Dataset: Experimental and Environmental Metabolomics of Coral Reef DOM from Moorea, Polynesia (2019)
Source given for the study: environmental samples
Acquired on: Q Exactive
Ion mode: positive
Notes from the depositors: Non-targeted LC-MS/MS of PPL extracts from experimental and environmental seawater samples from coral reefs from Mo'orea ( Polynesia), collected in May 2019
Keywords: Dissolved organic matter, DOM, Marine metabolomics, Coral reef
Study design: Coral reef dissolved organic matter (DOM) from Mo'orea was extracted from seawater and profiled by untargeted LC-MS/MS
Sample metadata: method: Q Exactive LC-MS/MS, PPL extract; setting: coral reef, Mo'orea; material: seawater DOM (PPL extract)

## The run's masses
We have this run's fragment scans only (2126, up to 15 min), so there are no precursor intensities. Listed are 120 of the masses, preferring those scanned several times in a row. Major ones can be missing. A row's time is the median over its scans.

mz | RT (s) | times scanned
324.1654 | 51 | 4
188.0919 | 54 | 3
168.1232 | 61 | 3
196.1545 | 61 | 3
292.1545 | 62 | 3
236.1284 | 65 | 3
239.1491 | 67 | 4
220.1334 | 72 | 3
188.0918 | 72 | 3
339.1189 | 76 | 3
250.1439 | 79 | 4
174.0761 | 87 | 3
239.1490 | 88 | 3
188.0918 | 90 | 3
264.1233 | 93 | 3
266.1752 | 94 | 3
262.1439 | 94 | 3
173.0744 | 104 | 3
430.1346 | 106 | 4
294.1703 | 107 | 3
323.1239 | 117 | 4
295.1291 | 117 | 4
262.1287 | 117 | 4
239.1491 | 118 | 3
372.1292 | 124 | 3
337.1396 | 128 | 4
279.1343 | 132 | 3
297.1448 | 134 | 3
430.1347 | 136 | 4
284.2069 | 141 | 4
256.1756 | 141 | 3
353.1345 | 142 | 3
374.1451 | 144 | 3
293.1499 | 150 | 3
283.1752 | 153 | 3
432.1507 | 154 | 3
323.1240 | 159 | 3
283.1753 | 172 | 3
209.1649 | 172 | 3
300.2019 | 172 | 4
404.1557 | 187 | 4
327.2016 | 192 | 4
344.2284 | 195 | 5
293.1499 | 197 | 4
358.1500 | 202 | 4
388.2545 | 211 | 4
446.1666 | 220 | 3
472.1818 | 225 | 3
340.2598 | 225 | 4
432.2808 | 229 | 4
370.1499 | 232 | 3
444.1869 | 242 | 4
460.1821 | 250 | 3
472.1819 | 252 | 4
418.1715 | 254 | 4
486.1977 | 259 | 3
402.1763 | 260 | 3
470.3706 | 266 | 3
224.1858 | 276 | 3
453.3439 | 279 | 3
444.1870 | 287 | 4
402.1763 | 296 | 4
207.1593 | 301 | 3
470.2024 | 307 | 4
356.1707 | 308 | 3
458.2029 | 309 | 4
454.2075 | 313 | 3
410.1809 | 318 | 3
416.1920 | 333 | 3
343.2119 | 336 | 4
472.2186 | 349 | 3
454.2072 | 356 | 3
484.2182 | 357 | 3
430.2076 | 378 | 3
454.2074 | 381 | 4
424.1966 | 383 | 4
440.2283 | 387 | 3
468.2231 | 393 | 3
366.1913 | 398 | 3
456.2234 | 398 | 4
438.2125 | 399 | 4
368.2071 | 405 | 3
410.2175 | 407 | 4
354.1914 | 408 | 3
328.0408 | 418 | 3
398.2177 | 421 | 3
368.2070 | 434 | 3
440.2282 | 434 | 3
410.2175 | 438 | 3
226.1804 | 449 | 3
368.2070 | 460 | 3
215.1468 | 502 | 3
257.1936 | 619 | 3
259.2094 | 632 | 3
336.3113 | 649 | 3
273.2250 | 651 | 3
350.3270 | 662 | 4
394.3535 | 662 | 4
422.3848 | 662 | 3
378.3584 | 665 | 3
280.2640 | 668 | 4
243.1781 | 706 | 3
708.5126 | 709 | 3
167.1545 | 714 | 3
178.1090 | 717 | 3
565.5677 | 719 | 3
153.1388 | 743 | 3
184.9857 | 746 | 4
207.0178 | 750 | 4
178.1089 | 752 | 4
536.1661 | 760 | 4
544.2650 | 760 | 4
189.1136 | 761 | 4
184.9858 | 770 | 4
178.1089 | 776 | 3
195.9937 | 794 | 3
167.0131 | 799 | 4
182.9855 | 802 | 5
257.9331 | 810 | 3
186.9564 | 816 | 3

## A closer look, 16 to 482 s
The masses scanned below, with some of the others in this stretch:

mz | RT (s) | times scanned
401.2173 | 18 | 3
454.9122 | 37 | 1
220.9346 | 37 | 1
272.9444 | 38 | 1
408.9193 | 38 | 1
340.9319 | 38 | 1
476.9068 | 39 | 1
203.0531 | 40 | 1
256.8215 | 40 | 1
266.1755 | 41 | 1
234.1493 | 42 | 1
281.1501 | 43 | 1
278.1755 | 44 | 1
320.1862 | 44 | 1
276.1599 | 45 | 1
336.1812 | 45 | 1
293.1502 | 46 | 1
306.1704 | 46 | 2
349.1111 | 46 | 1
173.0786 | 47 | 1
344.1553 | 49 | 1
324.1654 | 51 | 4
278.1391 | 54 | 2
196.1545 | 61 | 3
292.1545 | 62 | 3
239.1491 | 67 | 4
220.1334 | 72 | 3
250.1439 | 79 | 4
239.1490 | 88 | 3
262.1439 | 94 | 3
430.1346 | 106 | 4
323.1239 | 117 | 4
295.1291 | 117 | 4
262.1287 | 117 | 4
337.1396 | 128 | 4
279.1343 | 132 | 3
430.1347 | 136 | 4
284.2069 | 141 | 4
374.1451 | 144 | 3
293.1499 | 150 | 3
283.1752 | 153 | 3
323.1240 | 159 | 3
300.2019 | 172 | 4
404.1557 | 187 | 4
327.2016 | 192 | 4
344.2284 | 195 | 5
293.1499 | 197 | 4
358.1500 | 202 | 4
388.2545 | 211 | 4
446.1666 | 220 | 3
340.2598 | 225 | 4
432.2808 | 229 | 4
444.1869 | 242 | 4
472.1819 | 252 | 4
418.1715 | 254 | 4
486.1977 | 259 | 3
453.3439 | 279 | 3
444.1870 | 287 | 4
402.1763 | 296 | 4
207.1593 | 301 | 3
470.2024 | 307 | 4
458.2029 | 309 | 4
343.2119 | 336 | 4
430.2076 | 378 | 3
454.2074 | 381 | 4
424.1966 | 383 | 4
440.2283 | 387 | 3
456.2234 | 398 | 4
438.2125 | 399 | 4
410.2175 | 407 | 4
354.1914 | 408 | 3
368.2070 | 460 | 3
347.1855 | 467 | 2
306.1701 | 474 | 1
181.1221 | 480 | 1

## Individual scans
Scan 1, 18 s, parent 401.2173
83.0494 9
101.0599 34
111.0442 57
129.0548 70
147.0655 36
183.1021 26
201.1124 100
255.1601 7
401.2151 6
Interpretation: Composition C20H33O8+; not identified further. (p = 1.00) Class: Carboxylic acids and derivatives.

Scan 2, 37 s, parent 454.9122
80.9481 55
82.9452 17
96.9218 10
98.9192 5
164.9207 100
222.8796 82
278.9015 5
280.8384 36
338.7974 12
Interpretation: Likely inorganic or metal-containing ion. (p = 0.80)

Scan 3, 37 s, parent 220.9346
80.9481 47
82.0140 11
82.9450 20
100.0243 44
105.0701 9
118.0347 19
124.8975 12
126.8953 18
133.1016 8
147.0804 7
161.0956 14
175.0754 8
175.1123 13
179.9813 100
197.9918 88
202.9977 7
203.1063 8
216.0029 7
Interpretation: Likely inorganic or metal-containing ion. A better scan would help confirm this. (p = 0.78)

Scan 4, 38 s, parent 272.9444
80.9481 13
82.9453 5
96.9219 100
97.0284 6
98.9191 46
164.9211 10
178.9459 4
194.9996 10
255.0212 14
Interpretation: Likely inorganic or metal-containing ion. (p = 0.80)

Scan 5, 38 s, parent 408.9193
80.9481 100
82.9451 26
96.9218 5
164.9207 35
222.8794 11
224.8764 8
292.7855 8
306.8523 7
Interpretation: Likely inorganic or metal-containing ion. (p = 0.80)

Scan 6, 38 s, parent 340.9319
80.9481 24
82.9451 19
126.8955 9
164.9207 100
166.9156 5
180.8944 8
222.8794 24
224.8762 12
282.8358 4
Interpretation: Likely inorganic or metal-containing ion. (p = 0.80)

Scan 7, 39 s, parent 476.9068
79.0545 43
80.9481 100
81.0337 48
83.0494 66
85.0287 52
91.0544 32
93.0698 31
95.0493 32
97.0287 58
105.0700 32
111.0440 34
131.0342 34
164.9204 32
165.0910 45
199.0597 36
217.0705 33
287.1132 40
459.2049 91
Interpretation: Likely inorganic or metal-containing ion. A better scan would help confirm this. (p = 0.78)

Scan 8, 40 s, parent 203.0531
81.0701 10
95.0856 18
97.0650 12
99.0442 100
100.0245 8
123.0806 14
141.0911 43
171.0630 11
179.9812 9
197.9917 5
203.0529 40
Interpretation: Ion formula probably C6H12NaO6+. A better scan would help confirm this. (p = 0.71)

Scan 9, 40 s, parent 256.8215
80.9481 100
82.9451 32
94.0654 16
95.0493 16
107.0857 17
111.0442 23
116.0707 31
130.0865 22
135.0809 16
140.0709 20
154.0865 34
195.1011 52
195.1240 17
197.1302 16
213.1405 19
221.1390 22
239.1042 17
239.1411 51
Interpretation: Likely inorganic or metal-containing ion. A better scan would help confirm this. (p = 0.76)

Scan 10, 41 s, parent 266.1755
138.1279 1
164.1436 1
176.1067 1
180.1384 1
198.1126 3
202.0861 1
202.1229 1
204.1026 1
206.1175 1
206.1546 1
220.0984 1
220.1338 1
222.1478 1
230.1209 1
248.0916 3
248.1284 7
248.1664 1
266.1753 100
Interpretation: Composition C15H24NO3+; not identified further. A better scan would help confirm this.

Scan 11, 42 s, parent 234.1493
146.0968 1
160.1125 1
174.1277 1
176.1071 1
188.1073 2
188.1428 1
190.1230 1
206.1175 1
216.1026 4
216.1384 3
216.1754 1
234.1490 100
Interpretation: Composition C14H20NO2+; not identified further. (p = 0.93)

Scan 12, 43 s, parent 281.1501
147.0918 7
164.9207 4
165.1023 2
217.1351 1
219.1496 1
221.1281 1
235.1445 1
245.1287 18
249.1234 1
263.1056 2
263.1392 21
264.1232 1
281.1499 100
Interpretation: Composition C14H21N2O4+; not identified further. (p = 0.99)

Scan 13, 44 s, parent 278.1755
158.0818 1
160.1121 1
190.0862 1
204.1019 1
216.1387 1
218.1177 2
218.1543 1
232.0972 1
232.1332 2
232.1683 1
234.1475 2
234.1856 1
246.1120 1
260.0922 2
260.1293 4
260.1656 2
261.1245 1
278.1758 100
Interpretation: Ion formula probably C16H24NO3+. (p = 0.85)

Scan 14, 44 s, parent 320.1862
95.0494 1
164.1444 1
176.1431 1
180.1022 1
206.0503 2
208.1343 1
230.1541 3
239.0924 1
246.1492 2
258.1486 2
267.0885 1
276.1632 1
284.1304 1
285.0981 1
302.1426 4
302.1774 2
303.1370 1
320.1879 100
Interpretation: Ion formula probably C18H26NO4+.

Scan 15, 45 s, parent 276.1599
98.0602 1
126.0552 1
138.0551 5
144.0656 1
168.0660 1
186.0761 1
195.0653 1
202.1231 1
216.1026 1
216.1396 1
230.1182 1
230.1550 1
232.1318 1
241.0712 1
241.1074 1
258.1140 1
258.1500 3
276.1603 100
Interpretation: Fragments: 258.1500 C16H20NO2+, 138.0551 C7H8NO2+. Composition C16H22NO3+; not identified further. (p = 0.91)

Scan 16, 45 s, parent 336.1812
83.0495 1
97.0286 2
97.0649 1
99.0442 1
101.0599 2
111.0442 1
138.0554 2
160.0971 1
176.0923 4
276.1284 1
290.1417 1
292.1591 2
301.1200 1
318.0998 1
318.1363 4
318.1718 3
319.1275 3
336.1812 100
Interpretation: Likely formula C18H25NO5 ([M+H]+, ion C18H26NO5+). A better scan would help confirm this. (p = 0.72)

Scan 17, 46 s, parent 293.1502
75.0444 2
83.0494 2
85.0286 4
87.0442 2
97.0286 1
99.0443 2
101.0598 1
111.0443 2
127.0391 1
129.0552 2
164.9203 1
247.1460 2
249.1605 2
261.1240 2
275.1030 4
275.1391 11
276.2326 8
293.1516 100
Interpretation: Fragment formulas: 275.1391 C15H19N2O3+, 111.0443 C6H7O2+, 85.0286 C4H5O2+. Composition C15H21N2O4+; not identified further. (p = 0.91)

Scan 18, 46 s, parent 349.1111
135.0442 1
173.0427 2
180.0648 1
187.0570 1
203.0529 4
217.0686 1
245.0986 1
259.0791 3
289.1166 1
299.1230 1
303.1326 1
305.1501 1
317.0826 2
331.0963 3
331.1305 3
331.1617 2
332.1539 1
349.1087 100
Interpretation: Precursor loses C5H8O4 to 217.0686, C6H10O4 to 203.0529.

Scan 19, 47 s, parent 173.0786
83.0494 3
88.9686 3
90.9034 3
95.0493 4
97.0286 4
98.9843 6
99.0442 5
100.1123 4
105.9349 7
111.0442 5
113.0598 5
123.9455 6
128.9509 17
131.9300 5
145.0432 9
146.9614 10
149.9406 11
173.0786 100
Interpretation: Likely inorganic or metal-containing ion. A better scan would help confirm this. (p = 0.78)

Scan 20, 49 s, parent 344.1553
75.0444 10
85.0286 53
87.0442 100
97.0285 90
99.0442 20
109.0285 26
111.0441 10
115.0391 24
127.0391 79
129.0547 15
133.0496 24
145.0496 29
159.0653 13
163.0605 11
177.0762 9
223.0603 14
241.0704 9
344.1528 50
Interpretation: Assigned ions: 145.0496 C6H9O4+, 127.0391 C6H7O3+, 109.0285 C6H5O2+, 97.0285 C5H5O2+, 87.0442 C4H7O2+, 85.0286 C4H5O2+. Likely formula C12H22O10 ([M+NH4]+, ion C12H26NO10+). (p = 1.00) Class: Organooxygen compounds.

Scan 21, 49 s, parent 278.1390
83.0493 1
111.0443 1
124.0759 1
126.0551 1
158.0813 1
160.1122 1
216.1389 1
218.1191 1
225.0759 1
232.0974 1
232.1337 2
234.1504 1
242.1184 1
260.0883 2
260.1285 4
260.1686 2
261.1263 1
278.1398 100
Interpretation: Peaks explained: 260.1285 C15H18NO3+, 232.1337 C14H18NO2+, 216.1389 C14H18NO+, 160.1122 C11H14N+, 126.0551 C6H8NO2+, 111.0443 C6H7O2+. Composition C15H20NO4+; not identified further. (p = 1.00)

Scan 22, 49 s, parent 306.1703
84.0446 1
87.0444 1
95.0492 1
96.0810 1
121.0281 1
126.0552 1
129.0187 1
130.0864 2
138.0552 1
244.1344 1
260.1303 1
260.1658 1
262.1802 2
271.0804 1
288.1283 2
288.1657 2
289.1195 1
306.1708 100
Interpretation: Composition C17H24NO4+; not identified further. (p = 0.98)

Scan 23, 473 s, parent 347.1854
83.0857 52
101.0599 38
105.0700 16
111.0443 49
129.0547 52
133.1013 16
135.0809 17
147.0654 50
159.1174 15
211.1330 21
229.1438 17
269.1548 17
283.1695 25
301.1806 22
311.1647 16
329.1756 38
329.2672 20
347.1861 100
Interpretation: Composition C20H27O5+; not identified further. (p = 0.99)

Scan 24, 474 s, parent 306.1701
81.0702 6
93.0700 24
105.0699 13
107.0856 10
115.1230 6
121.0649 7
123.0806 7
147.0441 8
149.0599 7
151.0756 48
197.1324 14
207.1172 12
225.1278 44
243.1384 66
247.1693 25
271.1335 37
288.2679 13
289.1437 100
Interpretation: Fragment formulas: 289.1437 C17H21O4+, 243.1384 C16H19O2+. Likely formula C17H20O4 ([M+NH4]+, ion C17H24NO4+). (p = 0.97)

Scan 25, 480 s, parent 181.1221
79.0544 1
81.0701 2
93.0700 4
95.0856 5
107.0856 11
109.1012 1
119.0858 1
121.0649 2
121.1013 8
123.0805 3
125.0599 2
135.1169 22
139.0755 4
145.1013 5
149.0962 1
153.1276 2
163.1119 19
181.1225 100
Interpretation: Assigned product ions: 163.1119 C11H15O+, 135.1169 C10H15+, 107.0856 C8H11+. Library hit: Dihydroactinidiolide; C11H16O2; [M+H]+; C12=CC(=O)OC1(C)CCCC2(C)C. Belongs to Organoheterocyclic compounds / Benzofurans.

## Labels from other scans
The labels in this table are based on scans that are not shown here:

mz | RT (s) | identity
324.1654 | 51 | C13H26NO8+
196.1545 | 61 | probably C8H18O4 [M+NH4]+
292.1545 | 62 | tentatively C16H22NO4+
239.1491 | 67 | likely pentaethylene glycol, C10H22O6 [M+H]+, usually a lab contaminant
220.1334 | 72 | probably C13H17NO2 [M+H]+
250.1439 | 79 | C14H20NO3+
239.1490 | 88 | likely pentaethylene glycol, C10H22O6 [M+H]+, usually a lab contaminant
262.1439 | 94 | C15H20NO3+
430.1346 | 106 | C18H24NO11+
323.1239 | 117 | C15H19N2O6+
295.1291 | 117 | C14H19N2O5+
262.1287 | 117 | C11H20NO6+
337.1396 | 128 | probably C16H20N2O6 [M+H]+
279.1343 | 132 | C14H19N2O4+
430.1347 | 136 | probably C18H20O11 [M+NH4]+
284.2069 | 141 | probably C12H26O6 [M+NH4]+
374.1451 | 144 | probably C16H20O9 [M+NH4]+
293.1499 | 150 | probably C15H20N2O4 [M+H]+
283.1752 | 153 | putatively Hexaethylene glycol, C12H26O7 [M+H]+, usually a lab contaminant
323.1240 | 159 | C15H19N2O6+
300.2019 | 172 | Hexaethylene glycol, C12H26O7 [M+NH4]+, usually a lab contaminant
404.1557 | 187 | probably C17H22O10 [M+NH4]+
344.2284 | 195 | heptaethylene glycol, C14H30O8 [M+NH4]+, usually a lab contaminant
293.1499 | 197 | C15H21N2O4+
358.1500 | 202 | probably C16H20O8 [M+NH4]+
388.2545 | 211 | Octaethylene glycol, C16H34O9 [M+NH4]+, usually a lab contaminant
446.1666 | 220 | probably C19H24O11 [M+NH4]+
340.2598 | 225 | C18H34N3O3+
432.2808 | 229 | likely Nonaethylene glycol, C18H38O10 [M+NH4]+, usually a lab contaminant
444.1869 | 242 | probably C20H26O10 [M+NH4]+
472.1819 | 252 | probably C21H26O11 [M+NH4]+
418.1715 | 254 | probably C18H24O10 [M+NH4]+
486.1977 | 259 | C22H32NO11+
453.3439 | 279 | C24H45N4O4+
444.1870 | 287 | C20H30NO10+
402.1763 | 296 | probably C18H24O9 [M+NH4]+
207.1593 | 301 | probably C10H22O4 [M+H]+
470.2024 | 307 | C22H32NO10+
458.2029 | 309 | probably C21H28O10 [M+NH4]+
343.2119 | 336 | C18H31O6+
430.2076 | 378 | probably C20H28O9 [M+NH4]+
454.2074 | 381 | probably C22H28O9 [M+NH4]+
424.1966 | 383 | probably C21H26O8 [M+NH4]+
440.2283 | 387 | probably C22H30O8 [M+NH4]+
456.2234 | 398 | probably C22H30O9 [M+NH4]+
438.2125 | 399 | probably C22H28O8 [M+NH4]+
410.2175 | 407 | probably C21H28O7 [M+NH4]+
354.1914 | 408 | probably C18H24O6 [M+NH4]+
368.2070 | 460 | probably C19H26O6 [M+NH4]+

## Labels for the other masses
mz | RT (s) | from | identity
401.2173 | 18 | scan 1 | C20H33O8+
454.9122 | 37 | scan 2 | probably an inorganic or metal-containing ion
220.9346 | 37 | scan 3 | probably an inorganic or metal-containing ion
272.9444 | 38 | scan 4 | probably an inorganic or metal-containing ion
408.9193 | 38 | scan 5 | probably an inorganic or metal-containing ion
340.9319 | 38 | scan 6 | probably an inorganic or metal-containing ion
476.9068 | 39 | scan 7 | probably an inorganic or metal-containing ion
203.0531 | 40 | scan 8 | tentatively C6H12NaO6+
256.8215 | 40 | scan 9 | probably an inorganic or metal-containing ion
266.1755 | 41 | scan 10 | probably C15H24NO3+
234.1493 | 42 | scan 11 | C14H20NO2+
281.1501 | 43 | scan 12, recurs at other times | C14H21N2O4+ (perhaps background, or a peak's tail)
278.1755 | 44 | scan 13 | tentatively C16H24NO3+
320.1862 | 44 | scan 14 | tentatively C18H26NO4+
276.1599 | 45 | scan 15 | C16H22NO3+
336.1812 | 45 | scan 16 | probably C18H25NO5 [M+H]+
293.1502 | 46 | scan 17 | C15H21N2O4+
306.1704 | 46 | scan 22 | C17H24NO4+
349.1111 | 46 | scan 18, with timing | probably [M+Na]+ of the molecule that gives 344.1553 (C12H22O10)
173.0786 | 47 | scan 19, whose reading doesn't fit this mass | unassigned
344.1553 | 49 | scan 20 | probably C12H22O10 [M+NH4]+
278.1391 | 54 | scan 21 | C15H20NO4+
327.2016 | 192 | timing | probably [M+H]+ of the molecule that gives 344.2284 (heptaethylene glycol), usually a lab contaminant
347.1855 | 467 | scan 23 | C20H27O5+
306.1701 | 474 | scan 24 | probably C17H20O4 [M+NH4]+
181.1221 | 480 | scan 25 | putatively Dihydroactinidiolide, C11H16O2 [M+H]+

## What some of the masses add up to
- At 49 s, 2 masses probably come from one molecule, C12H22O10: 344.1553 [M+NH4]+ and 349.1111 [M+Na]+.
- At 195 s, 2 masses probably come from one molecule, heptaethylene glycol (C14H30O8), usually a lab contaminant: 344.2284 [M+NH4]+ and 327.2016 [M+H]+.